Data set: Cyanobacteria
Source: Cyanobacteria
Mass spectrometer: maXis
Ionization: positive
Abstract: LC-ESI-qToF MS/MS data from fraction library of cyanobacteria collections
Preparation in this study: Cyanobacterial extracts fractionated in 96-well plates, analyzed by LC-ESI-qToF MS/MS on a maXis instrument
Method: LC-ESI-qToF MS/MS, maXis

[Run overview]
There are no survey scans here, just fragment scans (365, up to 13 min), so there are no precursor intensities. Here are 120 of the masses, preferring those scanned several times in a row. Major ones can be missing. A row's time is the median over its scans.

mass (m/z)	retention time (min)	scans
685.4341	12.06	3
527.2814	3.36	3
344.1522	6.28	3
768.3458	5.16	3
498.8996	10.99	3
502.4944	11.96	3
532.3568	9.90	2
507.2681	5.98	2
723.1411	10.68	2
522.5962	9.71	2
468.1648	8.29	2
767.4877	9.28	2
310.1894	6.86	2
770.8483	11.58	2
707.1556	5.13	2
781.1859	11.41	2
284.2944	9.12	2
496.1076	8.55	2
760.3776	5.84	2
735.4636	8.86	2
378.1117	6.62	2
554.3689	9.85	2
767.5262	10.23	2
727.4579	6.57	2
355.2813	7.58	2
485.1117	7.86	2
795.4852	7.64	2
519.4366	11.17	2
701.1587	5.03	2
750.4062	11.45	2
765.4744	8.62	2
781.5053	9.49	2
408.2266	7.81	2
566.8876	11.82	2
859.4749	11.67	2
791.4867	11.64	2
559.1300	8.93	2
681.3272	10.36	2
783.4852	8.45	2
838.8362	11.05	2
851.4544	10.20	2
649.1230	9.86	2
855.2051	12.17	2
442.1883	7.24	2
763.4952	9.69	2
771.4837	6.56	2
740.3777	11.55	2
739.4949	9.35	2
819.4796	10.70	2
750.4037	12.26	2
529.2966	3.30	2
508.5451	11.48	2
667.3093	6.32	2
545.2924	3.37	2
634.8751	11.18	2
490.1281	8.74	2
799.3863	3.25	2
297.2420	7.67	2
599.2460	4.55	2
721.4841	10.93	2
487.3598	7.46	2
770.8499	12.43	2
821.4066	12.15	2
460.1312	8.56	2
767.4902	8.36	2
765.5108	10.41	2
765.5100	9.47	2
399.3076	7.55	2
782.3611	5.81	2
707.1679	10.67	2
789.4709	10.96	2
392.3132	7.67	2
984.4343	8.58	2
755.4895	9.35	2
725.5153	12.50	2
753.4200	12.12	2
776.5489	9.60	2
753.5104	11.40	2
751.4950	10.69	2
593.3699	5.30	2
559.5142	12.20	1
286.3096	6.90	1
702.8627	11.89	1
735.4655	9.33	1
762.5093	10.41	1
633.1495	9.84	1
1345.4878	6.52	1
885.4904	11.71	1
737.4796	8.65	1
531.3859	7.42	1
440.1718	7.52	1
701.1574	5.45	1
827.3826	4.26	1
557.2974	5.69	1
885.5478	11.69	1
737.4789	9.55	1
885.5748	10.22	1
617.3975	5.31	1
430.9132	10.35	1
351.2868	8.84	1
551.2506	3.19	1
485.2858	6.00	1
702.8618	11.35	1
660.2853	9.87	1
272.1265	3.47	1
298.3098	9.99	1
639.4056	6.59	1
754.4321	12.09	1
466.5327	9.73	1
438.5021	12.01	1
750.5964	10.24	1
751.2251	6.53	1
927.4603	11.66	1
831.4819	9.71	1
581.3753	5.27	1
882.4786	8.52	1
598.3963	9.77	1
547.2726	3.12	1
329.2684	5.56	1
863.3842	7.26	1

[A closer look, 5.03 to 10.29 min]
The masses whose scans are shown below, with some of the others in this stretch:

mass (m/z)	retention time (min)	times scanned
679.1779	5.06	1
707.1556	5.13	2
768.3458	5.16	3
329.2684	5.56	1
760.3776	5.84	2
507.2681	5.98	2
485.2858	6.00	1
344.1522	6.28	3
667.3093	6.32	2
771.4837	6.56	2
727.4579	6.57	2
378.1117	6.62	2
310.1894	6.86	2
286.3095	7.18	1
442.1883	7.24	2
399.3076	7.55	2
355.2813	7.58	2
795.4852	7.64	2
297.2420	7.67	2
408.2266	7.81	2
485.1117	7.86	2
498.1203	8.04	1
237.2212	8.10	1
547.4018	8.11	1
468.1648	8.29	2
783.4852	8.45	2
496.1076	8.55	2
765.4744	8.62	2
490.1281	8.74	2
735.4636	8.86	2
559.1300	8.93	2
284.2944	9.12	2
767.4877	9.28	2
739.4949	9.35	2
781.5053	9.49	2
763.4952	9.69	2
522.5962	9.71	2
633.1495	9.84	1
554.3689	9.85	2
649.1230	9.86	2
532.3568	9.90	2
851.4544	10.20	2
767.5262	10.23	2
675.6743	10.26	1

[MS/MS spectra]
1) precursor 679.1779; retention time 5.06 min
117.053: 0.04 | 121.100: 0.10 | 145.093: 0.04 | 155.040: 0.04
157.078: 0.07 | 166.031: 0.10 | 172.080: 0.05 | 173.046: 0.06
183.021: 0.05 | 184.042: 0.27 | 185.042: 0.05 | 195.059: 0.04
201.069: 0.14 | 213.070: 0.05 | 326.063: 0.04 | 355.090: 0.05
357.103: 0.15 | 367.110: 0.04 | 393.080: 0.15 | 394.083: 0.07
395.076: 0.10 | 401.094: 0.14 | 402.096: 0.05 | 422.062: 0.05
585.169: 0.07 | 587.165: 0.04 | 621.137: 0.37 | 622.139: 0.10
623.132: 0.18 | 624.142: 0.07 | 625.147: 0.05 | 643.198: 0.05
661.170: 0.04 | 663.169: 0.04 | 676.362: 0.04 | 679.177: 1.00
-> Mass differences fit H2O to 661.170, HCl to 643.198, 3 H2O to 625.147. Assigned product ions: 621.137 C25H35Cl2N4O6S2+, 166.031 C8H8NOS+, 121.100 C9H13+. Likely CC(C)C1NC(=O)CNC(=O)C2CSC(=N2)C(C(C)(C)O)OC(=O)C(C)(C)C(CCCC(C)(Cl)Cl)OC(=O)c2csc1n2 (C28H40Cl2N4O7S2, [M+H]+). Confidence 0.71.
Chance of each structure for C28H40Cl2N4O7S2 [M+H]+: 0.71 CC(C)C1NC(=O)CNC(=O)C2CSC(=N2)C(C(C)(C)O)OC(=O)C(C)(C)C(CCCC(C)(Cl)Cl)OC(=O)c2csc1n2; 0.29 not listed

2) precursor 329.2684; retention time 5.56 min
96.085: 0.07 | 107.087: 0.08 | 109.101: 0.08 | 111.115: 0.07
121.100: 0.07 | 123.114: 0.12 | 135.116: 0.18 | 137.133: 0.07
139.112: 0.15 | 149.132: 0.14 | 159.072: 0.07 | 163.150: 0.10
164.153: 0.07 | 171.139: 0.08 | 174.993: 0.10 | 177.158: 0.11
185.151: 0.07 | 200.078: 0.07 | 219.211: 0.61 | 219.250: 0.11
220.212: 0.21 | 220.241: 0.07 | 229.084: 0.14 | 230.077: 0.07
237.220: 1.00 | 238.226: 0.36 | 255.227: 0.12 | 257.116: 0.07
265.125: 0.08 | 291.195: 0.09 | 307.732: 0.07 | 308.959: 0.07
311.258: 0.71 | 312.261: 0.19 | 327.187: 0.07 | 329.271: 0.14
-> Mass differences fit H2O to 311.258. Assigned ions: 311.258 C19H35O3+, 237.220 C16H29O+, 219.211 C16H27+. Likely the lipid MG 16:1 (C19H36O4, [M+H]+). Confidence 0.74.

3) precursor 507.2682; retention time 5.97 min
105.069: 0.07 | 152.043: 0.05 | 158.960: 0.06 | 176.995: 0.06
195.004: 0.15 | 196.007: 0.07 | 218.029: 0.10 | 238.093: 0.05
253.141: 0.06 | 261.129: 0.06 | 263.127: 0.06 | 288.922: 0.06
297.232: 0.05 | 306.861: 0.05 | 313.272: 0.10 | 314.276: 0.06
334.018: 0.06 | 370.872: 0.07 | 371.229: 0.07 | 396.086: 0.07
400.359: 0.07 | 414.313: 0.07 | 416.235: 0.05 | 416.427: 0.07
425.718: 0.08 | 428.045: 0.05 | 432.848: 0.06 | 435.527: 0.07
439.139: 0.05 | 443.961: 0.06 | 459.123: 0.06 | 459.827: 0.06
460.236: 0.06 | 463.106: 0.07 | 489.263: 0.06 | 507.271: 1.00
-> Ion formula C22H45NaO9P+; adduct and structure open. Another ion of the same compound would help confirm this.

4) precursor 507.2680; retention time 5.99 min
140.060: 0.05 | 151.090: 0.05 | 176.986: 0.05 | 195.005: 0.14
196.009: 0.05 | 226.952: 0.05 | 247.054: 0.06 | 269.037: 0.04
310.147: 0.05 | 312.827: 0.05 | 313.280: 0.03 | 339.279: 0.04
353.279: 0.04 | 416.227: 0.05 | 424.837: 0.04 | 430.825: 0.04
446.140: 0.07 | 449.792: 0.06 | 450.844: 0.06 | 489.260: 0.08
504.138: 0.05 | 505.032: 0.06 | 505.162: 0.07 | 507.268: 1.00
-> Mass differences fit H2O to 489.260. Ion formula C22H45NaO9P+; adduct and structure open. Another ion of the same compound would help confirm this.

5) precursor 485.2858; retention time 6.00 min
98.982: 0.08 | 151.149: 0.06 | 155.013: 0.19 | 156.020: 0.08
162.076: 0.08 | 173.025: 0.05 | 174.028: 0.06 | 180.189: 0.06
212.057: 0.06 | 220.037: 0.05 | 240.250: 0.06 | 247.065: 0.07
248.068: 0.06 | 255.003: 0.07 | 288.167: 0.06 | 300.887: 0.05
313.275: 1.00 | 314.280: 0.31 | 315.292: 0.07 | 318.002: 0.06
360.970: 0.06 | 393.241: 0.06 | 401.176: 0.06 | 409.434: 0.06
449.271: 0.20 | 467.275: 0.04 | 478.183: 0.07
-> Assigned product ions: 393.241 C19H38O6P+, 315.292 C19H39O3+, 313.275 C19H37O3+, 151.149 C11H19+. Likely the lipid LPG 16:0 (C22H45O9P, [M+H]+). Confidence 0.71.

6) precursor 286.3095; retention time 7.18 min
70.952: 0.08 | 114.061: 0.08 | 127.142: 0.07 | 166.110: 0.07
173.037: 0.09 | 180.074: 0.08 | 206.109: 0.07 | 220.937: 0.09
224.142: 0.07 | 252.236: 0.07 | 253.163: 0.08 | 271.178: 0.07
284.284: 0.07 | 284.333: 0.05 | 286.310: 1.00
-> Ion formula C18H40NO+; adduct and structure open. This scan alone may not settle the call.

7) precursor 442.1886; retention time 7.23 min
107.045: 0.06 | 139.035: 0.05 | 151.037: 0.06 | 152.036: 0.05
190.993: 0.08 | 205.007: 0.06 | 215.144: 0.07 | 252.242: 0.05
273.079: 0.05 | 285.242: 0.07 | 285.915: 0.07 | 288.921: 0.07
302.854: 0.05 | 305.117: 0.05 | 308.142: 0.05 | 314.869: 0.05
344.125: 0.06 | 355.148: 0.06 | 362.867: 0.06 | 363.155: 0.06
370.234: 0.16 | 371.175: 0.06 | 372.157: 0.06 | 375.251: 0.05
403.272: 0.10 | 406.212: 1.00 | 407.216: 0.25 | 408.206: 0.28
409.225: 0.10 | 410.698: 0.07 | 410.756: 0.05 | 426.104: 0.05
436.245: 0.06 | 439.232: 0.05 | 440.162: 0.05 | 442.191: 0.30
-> Mass differences fit HCl to 406.212. Fragments: 406.212 C24H28N3O3+, 215.144 C15H19O+, 205.007 C11H6ClO2+, 107.045 C2H7N2O3+. Best ion formula, uncertain: C24H29ClN3O3+. Confidence 0.54.

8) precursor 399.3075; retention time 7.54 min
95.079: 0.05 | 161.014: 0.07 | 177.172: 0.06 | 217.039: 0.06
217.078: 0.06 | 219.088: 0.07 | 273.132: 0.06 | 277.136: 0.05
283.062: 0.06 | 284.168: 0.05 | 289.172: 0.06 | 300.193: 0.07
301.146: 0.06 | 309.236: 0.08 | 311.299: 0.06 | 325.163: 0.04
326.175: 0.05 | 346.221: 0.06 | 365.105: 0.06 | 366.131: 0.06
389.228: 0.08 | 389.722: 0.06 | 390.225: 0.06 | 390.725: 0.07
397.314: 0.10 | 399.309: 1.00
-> Best ion formula, uncertain: C21H44NaO5+. Another ion of the same compound would help confirm this.

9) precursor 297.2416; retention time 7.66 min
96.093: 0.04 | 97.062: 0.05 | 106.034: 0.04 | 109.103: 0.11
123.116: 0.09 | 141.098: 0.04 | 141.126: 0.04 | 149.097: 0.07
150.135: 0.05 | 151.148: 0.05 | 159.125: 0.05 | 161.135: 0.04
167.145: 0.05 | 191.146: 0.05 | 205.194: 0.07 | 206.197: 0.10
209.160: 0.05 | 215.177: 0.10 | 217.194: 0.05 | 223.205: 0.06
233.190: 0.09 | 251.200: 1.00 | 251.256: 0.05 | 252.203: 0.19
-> Mass differences fit C2H6O to 251.200. Assigned product ions: 251.200 C16H27O2+, 215.177 C16H23+, 109.103 C8H13+. Best ion formula, uncertain: C18H33O3+. Confidence 0.82.

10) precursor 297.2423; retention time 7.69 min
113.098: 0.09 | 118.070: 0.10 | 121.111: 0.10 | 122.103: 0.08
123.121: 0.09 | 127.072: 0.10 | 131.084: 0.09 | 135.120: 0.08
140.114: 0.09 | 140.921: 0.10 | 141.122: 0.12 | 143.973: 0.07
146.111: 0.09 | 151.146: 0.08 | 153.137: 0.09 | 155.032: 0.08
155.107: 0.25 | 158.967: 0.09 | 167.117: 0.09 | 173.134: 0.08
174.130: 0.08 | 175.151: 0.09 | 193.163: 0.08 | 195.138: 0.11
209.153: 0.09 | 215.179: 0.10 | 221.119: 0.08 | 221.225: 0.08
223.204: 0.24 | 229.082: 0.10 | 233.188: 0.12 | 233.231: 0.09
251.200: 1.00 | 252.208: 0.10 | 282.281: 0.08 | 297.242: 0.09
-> Mass differences fit C2H6O to 251.200. Assigned ions: 251.200 C16H27O2+, 155.107 C9H15O2+. Best ion formula, uncertain: C18H33O3+. Confidence 0.80.

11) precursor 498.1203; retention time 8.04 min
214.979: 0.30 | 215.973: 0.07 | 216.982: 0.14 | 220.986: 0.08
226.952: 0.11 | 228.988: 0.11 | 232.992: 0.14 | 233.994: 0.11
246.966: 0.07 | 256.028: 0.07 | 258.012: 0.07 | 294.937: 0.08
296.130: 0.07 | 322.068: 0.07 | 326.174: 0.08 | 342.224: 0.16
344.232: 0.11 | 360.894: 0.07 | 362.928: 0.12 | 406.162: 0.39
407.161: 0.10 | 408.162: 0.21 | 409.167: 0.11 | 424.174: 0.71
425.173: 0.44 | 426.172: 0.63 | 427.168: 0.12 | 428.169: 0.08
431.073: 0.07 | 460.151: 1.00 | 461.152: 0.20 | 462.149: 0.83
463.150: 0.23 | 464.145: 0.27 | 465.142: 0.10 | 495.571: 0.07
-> Probably not a sample metabolite as such: iron adduct ion, FeC18H34O10S+. Confidence 0.52.

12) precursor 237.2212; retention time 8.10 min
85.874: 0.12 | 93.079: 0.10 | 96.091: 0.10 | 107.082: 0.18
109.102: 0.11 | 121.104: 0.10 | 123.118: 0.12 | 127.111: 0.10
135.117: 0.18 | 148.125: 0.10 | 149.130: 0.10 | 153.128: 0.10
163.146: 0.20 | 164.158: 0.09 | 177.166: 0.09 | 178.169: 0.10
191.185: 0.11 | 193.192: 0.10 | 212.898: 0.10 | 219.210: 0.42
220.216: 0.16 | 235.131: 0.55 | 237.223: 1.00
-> Mass differences fit H2O to 219.210. Assigned product ions: 219.210 C16H27+, 135.117 C10H15+, 123.118 C9H15+, 109.102 C8H13+. Best ion formula, uncertain: C16H29O+.

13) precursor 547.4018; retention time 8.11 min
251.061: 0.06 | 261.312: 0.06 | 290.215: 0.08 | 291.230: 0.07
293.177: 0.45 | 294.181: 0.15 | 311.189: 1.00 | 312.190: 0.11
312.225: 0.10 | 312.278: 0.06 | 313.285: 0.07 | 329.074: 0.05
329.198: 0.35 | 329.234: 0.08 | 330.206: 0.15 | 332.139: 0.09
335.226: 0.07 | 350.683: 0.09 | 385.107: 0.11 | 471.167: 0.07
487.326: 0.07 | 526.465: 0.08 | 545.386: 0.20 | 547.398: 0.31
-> Best ion formula, uncertain: C33H55O6+. This scan alone may not settle the call.

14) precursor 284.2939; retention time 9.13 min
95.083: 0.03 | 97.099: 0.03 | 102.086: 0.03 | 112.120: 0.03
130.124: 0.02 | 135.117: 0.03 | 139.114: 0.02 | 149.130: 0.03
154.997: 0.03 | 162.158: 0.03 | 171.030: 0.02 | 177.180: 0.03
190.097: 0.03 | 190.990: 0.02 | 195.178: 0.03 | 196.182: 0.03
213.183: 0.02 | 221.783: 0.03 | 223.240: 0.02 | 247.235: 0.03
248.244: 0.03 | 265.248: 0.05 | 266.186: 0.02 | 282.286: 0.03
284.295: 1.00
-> Best ion formula, uncertain: C18H38NO+. This scan alone may not settle the call.

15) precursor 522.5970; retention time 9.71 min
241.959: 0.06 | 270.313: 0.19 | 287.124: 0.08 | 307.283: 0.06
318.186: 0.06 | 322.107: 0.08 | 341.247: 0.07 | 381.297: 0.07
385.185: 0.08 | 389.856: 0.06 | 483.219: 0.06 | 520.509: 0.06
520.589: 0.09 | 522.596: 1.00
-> Best ion formula, uncertain: C36H76N+. This scan alone may not settle the call.

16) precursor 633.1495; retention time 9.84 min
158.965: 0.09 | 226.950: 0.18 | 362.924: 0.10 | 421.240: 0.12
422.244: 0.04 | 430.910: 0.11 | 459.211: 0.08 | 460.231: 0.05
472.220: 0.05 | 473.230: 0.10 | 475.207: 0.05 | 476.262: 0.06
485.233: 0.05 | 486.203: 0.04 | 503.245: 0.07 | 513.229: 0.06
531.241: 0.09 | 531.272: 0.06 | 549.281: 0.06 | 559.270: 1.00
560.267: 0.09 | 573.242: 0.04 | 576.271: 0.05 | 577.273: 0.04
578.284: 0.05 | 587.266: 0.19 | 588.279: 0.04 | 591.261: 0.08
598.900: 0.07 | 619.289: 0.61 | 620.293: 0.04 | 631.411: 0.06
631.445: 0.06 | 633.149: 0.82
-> Best ion formula, uncertain: C27H30NaO16+. This scan alone may not settle the call. Some main peaks are unassigned, so the spectrum may be mixed.

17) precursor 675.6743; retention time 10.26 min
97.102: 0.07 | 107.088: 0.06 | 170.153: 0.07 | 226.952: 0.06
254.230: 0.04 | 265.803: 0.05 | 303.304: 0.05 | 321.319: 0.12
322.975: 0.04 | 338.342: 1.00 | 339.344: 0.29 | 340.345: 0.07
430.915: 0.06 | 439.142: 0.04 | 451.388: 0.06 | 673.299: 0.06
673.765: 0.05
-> Tentatively the lipid FA 22:1 amide (C22H43NO, [2M+H]+). Another ion of the same compound would help confirm this. Confidence 0.58.

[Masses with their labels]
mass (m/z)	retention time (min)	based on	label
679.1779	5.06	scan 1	likely CC(C)C1NC(=O)CNC(=O)C2CSC(=N2)C(C(C)(C)O)OC(=O)C(C)(C)C(CCCC(C)(Cl)Cl)OC(=O)c2csc1n2, C28H40Cl2N4O7S2 [M+H]+
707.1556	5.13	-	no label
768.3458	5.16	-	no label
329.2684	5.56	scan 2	likely MG 16:1, C19H36O4 [M+H]+
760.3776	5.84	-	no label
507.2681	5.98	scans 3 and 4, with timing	probably [M+Na]+ of the molecule that gives 485.2858 (likely LPG 16:0)
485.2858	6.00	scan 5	likely LPG 16:0, C22H45O9P [M+H]+
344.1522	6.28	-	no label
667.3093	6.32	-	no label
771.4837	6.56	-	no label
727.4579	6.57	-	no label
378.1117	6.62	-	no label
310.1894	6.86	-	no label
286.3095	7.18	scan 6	probably C18H40NO+
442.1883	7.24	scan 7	tentatively C24H29ClN3O3+
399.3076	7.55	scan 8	tentatively C21H44NaO5+
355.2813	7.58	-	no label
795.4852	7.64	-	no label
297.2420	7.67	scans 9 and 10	tentatively C18H33O3+
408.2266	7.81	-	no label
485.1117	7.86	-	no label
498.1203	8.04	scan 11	probably an iron adduct ion
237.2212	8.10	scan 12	tentatively C16H29O+
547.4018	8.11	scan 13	tentatively C33H55O6+
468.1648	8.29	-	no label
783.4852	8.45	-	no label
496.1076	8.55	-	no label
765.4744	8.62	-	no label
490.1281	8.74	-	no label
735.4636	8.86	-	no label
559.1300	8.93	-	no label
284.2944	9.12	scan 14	tentatively C18H38NO+
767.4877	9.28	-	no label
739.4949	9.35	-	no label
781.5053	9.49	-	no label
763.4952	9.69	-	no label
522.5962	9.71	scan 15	tentatively C36H76N+
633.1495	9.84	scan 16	tentatively C27H30NaO16+ (the spectrum may be mixed)
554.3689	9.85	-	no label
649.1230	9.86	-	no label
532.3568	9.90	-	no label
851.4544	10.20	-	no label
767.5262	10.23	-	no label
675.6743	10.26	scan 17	tentatively FA 22:1 amide, C22H43NO [2M+H]+, usually a lab contaminant

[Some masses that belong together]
- At 6.00 min, 2 masses probably come from one molecule, likely LPG 16:0 (C22H45O9P): 485.2858 [M+H]+ and 507.2681 [M+Na]+.